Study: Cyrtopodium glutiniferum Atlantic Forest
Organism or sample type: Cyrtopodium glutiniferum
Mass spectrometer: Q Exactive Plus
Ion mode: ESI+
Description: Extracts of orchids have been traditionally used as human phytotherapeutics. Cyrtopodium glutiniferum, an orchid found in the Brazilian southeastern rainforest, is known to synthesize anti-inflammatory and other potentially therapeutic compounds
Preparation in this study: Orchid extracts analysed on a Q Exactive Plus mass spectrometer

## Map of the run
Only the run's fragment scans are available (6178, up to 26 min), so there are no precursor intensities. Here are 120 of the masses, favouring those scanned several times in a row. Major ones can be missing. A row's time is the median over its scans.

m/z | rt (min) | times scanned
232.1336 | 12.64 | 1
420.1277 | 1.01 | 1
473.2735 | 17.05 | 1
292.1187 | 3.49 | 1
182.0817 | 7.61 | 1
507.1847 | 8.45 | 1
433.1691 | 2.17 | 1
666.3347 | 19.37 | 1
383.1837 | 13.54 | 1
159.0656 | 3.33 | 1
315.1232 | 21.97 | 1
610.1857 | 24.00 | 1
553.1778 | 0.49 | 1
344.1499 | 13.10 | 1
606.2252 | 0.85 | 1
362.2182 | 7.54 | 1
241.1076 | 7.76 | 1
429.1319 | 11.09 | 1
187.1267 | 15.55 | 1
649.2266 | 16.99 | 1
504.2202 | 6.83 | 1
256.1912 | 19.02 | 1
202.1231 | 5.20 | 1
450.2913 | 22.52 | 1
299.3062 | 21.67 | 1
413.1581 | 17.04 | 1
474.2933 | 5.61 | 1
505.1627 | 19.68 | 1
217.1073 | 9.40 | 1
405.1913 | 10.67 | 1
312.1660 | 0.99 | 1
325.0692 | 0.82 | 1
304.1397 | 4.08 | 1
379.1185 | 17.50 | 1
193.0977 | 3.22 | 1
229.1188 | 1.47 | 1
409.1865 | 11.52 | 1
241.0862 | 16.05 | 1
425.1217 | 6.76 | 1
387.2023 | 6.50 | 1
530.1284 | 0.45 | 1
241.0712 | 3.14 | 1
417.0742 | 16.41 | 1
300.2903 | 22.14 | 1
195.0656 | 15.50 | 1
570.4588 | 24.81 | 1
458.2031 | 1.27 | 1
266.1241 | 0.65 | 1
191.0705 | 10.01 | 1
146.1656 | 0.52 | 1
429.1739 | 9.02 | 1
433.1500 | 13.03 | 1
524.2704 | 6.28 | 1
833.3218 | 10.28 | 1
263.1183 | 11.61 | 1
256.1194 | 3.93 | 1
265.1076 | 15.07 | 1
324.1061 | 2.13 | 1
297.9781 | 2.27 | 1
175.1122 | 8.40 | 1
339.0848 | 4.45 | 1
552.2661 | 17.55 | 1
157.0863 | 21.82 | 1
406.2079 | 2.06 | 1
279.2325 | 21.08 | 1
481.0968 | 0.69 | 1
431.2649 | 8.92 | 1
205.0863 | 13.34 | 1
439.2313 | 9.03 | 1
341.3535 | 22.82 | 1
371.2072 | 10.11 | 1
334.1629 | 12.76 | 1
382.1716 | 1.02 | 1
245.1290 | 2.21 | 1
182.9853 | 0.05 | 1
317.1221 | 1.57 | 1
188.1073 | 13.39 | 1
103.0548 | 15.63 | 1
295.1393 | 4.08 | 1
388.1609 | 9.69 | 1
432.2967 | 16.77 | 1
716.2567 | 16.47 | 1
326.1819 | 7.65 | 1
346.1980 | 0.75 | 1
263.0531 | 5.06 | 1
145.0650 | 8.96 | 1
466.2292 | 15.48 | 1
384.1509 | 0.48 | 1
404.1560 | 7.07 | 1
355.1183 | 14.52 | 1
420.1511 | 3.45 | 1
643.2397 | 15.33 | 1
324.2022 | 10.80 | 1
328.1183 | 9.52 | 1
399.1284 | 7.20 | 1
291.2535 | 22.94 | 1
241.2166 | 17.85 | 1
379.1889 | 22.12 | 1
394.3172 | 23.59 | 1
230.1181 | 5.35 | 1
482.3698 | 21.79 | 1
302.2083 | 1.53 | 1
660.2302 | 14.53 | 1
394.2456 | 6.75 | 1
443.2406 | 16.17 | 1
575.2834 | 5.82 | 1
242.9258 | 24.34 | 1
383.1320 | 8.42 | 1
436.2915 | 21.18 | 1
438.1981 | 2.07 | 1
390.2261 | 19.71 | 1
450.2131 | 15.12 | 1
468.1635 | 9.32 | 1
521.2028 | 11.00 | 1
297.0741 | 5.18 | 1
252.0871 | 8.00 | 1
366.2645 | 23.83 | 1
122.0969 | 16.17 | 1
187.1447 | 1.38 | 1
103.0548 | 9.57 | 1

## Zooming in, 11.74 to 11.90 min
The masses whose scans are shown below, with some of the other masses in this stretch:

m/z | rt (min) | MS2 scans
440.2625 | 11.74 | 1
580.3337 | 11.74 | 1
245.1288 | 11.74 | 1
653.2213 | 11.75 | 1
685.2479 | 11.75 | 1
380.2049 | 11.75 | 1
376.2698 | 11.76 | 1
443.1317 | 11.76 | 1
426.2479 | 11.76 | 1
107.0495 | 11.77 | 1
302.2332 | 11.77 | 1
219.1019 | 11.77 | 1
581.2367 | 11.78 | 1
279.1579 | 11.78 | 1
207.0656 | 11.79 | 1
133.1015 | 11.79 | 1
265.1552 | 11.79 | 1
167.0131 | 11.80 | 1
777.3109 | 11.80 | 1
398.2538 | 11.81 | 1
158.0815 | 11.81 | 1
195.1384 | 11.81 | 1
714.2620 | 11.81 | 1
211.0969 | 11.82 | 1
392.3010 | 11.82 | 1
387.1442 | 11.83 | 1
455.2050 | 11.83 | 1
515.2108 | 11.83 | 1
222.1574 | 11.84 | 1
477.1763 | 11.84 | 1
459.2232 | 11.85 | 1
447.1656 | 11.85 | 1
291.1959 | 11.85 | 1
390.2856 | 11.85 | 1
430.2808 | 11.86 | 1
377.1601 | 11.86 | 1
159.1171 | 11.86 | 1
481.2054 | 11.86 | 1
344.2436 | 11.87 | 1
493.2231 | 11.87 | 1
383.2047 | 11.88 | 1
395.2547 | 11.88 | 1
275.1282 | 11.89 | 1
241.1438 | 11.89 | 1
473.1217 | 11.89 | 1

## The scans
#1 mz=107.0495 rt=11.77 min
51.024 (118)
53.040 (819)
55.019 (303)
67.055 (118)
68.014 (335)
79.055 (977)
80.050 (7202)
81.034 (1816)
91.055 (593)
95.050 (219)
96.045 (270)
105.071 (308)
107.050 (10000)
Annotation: The ion is C7H7O+.

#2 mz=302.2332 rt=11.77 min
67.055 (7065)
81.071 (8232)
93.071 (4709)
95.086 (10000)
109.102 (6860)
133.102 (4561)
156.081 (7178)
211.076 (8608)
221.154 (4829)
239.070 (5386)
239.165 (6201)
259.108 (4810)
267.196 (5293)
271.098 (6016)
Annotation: Best ion formula, uncertain: C16H32NO4+. (p = 0.59).
Fragment ions: m/z 267.196 C16H27O3+ loss of H2O + NH3; m/z 239.165 C14H23O3+; m/z 221.154 C14H21O2+; m/z 133.102 C10H13+; m/z 109.102 C8H13+; m/z 95.086 C7H11+; m/z 93.071 C7H9+; m/z 81.071 C6H9+; m/z 67.055 C5H7+

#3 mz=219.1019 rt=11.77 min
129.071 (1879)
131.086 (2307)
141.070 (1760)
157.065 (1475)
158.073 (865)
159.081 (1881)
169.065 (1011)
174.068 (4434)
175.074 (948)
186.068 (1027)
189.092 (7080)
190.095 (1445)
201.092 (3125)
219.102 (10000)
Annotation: The ion is C13H15O3+. (p = 1.00).
Fragment ions: m/z 219.102 C13H15O3+ precursor; m/z 201.092 C13H13O2+ loss of H2O; m/z 189.092 C12H13O2+ loss of CH2O; m/z 186.068 C12H10O2+•; m/z 174.068 C11H10O2+•; m/z 169.065 C12H9O+; m/z 159.081 C11H11O+ loss of C2H4O2; m/z 158.073 C11H10O+•; m/z 157.065 C11H9O+ loss of C2H6O2; m/z 141.070 C11H9+ loss of C2H6O3; m/z 131.086 C10H11+ loss of C3H4O3; m/z 129.071 C10H9+ loss of C3H6O3

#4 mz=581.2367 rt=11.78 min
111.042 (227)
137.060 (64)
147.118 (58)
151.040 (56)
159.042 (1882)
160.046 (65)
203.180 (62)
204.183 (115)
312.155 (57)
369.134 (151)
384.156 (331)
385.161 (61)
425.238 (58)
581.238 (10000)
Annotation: Tentatively COc1cc(CC(CO)C(CO)Cc2ccc(OC(CO)C(O)c3ccc(O)c(OC)c3)c(OC)c2)ccc1O (C30H38O10, [M+Na]+). (p = 0.51). Likely class: Dibenzylbutane lignans.
Fragment ions: m/z 581.238 C30H38NaO10+ precursor; m/z 384.156 C20H25NaO6+•; m/z 369.134 C19H22NaO6+; m/z 159.042 C8H8NaO2+; m/z 111.042 C4H8NaO2+
Candidates for C30H38O10 [M+Na]+, with the chance of each: COc1cc(CC(CO)C(CO)Cc2ccc(OC(CO)C(O)c3ccc(O)c(OC)c3)c(OC)c2)ccc1O 0.51; none of these 0.49

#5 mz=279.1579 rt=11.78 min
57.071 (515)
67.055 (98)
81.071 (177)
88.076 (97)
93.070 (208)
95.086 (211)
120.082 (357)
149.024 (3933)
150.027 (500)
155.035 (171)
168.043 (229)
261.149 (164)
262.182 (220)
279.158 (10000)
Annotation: Ion C14H24NaO4+, likely [M+Na]+ of C14H24O4; structure open.

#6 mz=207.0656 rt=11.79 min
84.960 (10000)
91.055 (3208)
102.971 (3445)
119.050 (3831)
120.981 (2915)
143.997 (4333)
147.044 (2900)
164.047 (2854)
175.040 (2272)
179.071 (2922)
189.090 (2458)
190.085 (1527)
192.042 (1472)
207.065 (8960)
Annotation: The ion is C11H11O4+.

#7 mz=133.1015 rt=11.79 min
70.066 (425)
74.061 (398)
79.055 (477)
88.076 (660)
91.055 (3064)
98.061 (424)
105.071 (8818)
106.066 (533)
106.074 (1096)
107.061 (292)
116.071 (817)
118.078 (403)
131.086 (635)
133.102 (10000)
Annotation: The ion is C10H13+. (p = 1.00). Likely class: Benzene and substituted derivatives. Possibly formed in the source.
Fragment ions: m/z 133.102 C10H13+ precursor; m/z 105.071 C8H9+ loss of C2H4; m/z 91.055 C7H7+ loss of C3H6; m/z 79.055 C6H7+ loss of C4H6

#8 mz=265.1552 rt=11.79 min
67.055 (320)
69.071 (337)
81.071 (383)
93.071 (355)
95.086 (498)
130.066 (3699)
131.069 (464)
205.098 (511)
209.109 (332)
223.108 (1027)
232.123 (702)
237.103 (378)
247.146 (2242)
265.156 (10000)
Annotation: The ion is C14H21N2O3+. (p = 0.98).
Fragment ions: m/z 265.156 C14H21N2O3+ precursor; m/z 247.146 C14H19N2O2+ loss of H2O; m/z 232.123 C13H16N2O2+•; m/z 223.108 C11H15N2O3+ loss of C3H6; m/z 205.098 C11H13N2O2+ loss of C3H8O; m/z 130.066 C9H8N+; m/z 95.086 C7H11+; m/z 93.071 C7H9+; m/z 81.071 C6H9+; m/z 69.071 C5H9+; m/z 67.055 C5H7+

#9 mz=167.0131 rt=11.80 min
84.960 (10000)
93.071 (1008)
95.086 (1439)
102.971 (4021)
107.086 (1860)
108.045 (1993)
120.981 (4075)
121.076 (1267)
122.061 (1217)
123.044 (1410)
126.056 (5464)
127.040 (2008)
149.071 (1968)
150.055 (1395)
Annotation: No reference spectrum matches. Formula: undetermined.

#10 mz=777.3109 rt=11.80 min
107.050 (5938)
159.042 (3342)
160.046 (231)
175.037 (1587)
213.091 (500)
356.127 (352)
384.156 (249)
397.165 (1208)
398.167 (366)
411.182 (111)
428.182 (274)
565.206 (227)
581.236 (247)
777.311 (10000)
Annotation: Best ion formula, uncertain: C40H50NaO14+. (p = 0.59).
Fragment ions: m/z 777.311 C40H50NaO14+ precursor; m/z 397.165 C21H26NaO6+; m/z 213.091 C14H13O2+; m/z 175.037 C8H8NaO3+; m/z 159.042 C8H8NaO2+; m/z 107.050 C7H7O+
Candidates for C40H50O14 [M+Na]+, with the chance of each: COc1cc(C(O)C(CO)Oc2ccc(CC(CO)C(CO)Cc3ccc(OC(CO)C(O)c4ccc(O)c(OC)c4)c(OC)c3)cc2OC)ccc1O 0.06; COc1cc(CC(CO)C(CO)Cc2ccc(OC(CO)C(O)c3ccc(OC(CO)C(O)c4ccc(O)c(OC)c4)c(OC)c3)c(OC)c2)ccc1O (in silico) 0.05; COc1cc(CC(O)(CO)C(CO)Cc2ccc(O)c(OCOc3ccc(CC(CO)C(O)(CO)Cc4ccc(O)c(OC)c4)cc3OC)c2)ccc1O 0.04; none of these 0.85

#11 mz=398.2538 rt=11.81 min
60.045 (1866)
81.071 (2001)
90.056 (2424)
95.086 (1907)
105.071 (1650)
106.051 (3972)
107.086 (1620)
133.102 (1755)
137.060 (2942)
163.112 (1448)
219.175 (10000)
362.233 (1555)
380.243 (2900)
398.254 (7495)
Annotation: Best ion formula, uncertain: C21H36NO6+. This scan alone may not settle the call. (p = 0.82).
Fragment ions: m/z 398.254 C21H36NO6+ precursor; m/z 219.175 C15H23O+; m/z 163.112 C11H15O+; m/z 137.060 C8H9O2+; m/z 133.102 C10H13+; m/z 107.086 C8H11+; m/z 106.051 C3H8NO3+; m/z 105.071 C8H9+; m/z 95.086 C7H11+; m/z 90.056 C3H8NO2+; m/z 81.071 C6H9+; m/z 60.045 C2H6NO+

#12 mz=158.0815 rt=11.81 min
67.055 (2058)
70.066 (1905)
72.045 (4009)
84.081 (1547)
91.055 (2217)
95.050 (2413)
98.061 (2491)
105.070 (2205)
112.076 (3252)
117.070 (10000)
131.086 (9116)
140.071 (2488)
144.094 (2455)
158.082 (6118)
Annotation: Ion C7H12NO3+, likely [M+H]+ of C7H11NO3; structure open.

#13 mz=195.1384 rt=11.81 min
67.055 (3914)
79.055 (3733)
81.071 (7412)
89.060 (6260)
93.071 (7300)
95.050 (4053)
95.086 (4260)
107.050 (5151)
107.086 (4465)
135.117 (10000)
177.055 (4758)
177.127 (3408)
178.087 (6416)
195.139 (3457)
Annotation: Ion C12H19O2+, likely [M+H]+ of C12H18O2; structure open. (p = 0.84).
Fragment ions: m/z 195.139 C12H19O2+ precursor; m/z 135.117 C10H15+ loss of C2H4O2; m/z 107.086 C8H11+ loss of C4H8O2; m/z 107.050 C7H7O+ loss of C5H12O; m/z 95.086 C7H11+; m/z 95.050 C6H7O+; m/z 93.071 C7H9+; m/z 81.071 C6H9+; m/z 79.055 C6H7+; m/z 67.055 C5H7+

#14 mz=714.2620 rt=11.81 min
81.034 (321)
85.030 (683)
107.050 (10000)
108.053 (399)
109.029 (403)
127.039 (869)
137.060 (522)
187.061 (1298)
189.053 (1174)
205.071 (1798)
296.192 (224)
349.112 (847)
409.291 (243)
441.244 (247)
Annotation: Ion C32H44NO17+, likely [M+NH4]+ of C32H40O17; structure open. (p = 0.97).
Fragment ions: m/z 205.071 C8H13O6+; m/z 187.061 C8H11O5+; m/z 137.060 C8H9O2+; m/z 127.039 C6H7O3+; m/z 109.029 C6H5O2+; m/z 107.050 C7H7O+; m/z 85.030 C4H5O2+

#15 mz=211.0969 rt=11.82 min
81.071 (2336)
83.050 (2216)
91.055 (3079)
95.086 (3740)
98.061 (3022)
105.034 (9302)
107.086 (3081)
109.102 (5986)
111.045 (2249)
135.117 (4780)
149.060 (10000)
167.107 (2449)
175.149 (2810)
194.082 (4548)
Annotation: Tentatively 2-(2-Hydroxyethoxy)ethyl benzoate, O=C(OCCOCCO)c1ccccc1 (C11H14O4, [M+H]+). (p = 0.62). Likely class: Benzene and substituted derivatives.
Fragment ions: m/z 167.107 C10H15O2+ loss of CO2; m/z 149.060 C9H9O2+ loss of C2H6O2; m/z 111.045 C6H7O2+; m/z 109.102 C8H13+; m/z 107.086 C8H11+; m/z 105.034 C7H5O+; m/z 95.086 C7H11+; m/z 91.055 C7H7+; m/z 83.050 C5H7O+; m/z 81.071 C6H9+
Candidates for C11H14O4 [M+H]+, with the chance of each: 2-(2-Hydroxyethoxy)ethyl benzoate, O=C(OCCOCCO)c1ccccc1 0.62; none of these 0.38

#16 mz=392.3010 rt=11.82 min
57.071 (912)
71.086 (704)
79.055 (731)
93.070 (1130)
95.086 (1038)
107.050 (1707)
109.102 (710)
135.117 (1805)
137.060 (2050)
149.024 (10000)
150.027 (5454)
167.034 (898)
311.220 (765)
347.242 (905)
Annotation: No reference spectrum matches. Formula: undetermined. Fragments with one fitting formula: 149.024 C8H5O3+, 135.117 C10H15+, 109.102 C8H13+, 107.050 C7H7O+, 95.086 C7H11+, 93.070 C7H9+, 79.055 C6H7+. Often a marker: 149.024 (phthalate); isomers are possible.

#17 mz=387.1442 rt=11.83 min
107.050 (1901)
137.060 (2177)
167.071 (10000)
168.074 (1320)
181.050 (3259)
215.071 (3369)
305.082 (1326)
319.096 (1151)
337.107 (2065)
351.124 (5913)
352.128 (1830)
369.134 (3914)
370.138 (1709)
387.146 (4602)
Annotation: Ion C21H23O7+, likely [M+H]+ of C21H22O7; structure open. (p = 0.94).
Fragment ions: m/z 387.146 C21H23O7+ precursor; m/z 351.124 C21H19O5+ loss of 2 H2O; m/z 305.082 C19H13O4+; m/z 215.071 C13H11O3+; m/z 181.050 C9H9O4+; m/z 167.071 C9H11O3+; m/z 137.060 C8H9O2+; m/z 107.050 C7H7O+

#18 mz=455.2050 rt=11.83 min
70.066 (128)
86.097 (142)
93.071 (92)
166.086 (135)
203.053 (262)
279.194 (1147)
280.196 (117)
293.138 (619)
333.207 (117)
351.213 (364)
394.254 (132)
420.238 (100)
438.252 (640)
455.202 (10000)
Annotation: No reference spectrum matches. Formula: undetermined. Fragments with one fitting formula: 93.071 C7H9+, 86.097 C5H12N+, 70.066 C4H8N+.

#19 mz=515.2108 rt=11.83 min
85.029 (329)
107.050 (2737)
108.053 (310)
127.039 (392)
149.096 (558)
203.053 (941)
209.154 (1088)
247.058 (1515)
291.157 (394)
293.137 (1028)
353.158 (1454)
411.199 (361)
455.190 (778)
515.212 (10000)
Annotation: Ion C22H36NaO12+, likely [M+Na]+ of C22H36O12; structure open. (p = 0.99).
Fragment ions: m/z 515.212 C22H36NaO12+ precursor; m/z 353.158 C16H26NaO7+; m/z 293.137 C14H22NaO5+; m/z 247.058 C11H12NaO5+; m/z 209.154 C13H21O2+; m/z 203.053 C6H12NaO6+; m/z 149.096 C10H13O+; m/z 127.039 C6H7O3+; m/z 107.050 C7H7O+; m/z 85.029 C4H5O2+

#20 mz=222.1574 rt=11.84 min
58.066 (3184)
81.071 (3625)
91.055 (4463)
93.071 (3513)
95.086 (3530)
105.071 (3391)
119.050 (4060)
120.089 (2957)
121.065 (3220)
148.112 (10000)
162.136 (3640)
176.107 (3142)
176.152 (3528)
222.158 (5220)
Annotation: The ion is C14H21O2+. The selected precursor is its M+1 isotope peak.

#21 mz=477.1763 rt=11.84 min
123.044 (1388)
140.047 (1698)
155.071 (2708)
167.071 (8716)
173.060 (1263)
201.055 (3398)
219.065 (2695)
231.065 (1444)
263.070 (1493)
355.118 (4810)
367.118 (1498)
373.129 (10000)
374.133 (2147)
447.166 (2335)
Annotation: Ion C24H29O10+, likely [M+H]+ of C24H28O10; structure open. (p = 0.82).
Fragment ions: m/z 373.129 C20H21O7+; m/z 355.118 C20H19O6+; m/z 201.055 C12H9O3+; m/z 173.060 C11H9O2+; m/z 167.071 C9H11O3+; m/z 155.071 C8H11O3+; m/z 140.047 C7H8O3+•; m/z 123.044 C7H7O2+
Candidates for C24H28O10 [M+H]+, with the chance of each: COc1cc(C2Oc3c(OC)cc(C=CC(=O)O)cc3C2CO)cc(OC)c1OC(CO)CO (in silico) 0.13; none of these 0.87

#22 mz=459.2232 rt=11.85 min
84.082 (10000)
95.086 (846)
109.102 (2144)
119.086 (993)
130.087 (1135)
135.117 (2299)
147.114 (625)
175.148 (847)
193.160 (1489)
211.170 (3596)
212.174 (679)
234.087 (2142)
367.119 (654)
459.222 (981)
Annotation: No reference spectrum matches. Formula: undetermined. Losses from the precursor: C12H20O10 to 135.117. Fragments with one fitting formula: 147.114 C6H15N2O2+, 135.117 C10H15+, 130.087 C6H12NO2+, 119.086 C9H11+, 109.102 C8H13+, 95.086 C7H11+, 84.082 C5H10N+. Often a marker: 84.082 (lysine or pipecolate immonium); isomers are possible.

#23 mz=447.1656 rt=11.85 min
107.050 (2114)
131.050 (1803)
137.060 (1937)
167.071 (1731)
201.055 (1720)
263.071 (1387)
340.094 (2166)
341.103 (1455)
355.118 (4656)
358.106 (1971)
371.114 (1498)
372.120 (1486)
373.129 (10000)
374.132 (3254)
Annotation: Ion C23H27O9+, likely [M+H]+ of C23H26O9; structure open.

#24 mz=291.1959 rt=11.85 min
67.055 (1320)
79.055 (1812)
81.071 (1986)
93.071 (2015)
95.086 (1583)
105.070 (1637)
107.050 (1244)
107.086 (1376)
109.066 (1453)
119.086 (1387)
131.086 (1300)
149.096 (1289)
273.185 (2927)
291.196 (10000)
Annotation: The ion is C18H27O3+. (p = 1.00).
Fragment ions: m/z 291.196 C18H27O3+ precursor; m/z 149.096 C10H13O+; m/z 131.086 C10H11+; m/z 119.086 C9H11+; m/z 109.066 C7H9O+; m/z 107.086 C8H11+; m/z 107.050 C7H7O+; m/z 105.070 C8H9+; m/z 95.086 C7H11+; m/z 93.071 C7H9+; m/z 81.071 C6H9+; m/z 79.055 C6H7+; m/z 67.055 C5H7+

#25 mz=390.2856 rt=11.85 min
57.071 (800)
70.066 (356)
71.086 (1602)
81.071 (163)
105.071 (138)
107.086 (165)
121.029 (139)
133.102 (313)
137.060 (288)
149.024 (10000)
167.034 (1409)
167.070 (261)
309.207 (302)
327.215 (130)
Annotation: Best ion formula, uncertain: C20H40NO6+. The call may need more than this one scan. (p = 0.78).
Fragment ions: m/z 167.034 C8H7O4+; m/z 149.024 C8H5O3+; m/z 71.086 C5H11+; m/z 57.071 C4H9+

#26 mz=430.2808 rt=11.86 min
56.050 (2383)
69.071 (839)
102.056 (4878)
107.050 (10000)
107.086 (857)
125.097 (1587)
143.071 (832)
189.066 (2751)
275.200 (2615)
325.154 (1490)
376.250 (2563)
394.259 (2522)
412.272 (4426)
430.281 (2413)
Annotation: Ion C22H40NO7+, likely [M+H]+ of C22H39NO7; structure open. (p = 0.82).
Fragment ions: m/z 430.281 C22H40NO7+ precursor; m/z 412.272 C22H38NO6+ loss of H2O; m/z 376.250 C22H34NO4+ loss of 3 H2O; m/z 143.071 C7H11O3+; m/z 125.097 C8H13O+; m/z 107.086 C8H11+; m/z 107.050 C7H7O+; m/z 102.056 C4H8NO2+; m/z 69.071 C5H9+; m/z 56.050 C3H6N+

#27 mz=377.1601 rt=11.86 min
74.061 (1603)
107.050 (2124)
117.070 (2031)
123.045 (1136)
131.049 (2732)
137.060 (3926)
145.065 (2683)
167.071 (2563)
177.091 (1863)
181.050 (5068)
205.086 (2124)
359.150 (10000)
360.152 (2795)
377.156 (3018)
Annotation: Ion C20H25O7+, likely [M+H]+ of C20H24O7; structure open. (p = 0.97).
Fragment ions: m/z 359.150 C20H23O6+ loss of H2O; m/z 205.086 C12H13O3+; m/z 181.050 C9H9O4+; m/z 177.091 C11H13O2+; m/z 167.071 C9H11O3+; m/z 145.065 C10H9O+; m/z 137.060 C8H9O2+; m/z 131.049 C9H7O+; m/z 123.045 C7H7O2+; m/z 117.070 C9H9+; m/z 107.050 C7H7O+

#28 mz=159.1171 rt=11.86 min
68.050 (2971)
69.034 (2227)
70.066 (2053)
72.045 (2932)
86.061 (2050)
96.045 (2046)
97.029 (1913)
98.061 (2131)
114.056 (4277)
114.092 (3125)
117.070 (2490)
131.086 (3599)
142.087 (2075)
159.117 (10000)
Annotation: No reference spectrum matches. Formula: undetermined. Losses from the precursor: C2H4 to 131.086, C3H6 to 117.070. Fragments with one fitting formula: 131.086 C10H11+, 117.070 C9H9+.

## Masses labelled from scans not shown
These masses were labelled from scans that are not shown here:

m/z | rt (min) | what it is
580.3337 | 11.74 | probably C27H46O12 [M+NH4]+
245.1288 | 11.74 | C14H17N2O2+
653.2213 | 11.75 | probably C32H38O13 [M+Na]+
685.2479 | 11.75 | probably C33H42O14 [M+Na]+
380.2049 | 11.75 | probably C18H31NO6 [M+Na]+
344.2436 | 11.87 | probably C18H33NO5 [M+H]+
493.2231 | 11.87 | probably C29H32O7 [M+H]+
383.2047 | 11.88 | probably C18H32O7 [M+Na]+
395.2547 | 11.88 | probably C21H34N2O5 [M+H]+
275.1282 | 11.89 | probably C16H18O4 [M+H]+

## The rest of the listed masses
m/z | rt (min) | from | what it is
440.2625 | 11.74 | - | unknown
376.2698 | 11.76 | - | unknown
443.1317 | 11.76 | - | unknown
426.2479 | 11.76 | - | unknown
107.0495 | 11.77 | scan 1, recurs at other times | probably C7H7O+ (perhaps background, or a peak's tail)
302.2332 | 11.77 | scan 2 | tentatively C16H32NO4+
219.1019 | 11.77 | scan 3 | C13H15O3+
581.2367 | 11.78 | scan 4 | tentatively COc1cc(CC(CO)C(CO)Cc2ccc(OC(CO)C(O)c3ccc(O)c(OC)c3)c(OC)c2)ccc1O, C30H38O10 [M+Na]+
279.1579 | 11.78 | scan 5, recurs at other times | probably C14H24O4 [M+Na]+ (perhaps background, or a peak's tail)
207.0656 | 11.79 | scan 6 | probably C11H11O4+
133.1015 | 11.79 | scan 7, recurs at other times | C10H13+ (perhaps background, or a peak's tail)
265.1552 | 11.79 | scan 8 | C14H21N2O3+
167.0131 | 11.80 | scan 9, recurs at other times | unknown (perhaps background, or a peak's tail)
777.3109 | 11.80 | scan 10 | tentatively C40H50NaO14+
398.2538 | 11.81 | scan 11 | tentatively C21H36NO6+
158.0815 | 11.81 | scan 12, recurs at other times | probably C7H11NO3 [M+H]+ (perhaps background, or a peak's tail)
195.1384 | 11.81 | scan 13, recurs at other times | probably C12H18O2 [M+H]+ (perhaps background, or a peak's tail)
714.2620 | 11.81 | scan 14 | probably C32H40O17 [M+NH4]+
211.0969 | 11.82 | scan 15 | tentatively 2-(2-Hydroxyethoxy)ethyl benzoate, C11H14O4 [M+H]+, usually a lab contaminant
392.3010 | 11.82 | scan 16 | unknown
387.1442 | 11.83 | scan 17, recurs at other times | probably C21H22O7 [M+H]+ (perhaps background, or a peak's tail)
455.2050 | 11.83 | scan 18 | unknown
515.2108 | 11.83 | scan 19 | probably C22H36O12 [M+Na]+
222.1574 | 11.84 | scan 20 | perhaps an isotope peak of C14H21O2+
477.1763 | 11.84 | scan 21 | probably C24H28O10 [M+H]+
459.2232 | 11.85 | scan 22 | unknown
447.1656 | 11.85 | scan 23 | probably C23H26O9 [M+H]+
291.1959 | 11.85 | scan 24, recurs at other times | C18H27O3+ (perhaps background, or a peak's tail)
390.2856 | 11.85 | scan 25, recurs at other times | tentatively C20H40NO6+ (perhaps background, or a peak's tail)
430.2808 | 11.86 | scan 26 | probably C22H39NO7 [M+H]+
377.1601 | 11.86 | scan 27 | probably C20H24O7 [M+H]+
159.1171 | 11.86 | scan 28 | unknown
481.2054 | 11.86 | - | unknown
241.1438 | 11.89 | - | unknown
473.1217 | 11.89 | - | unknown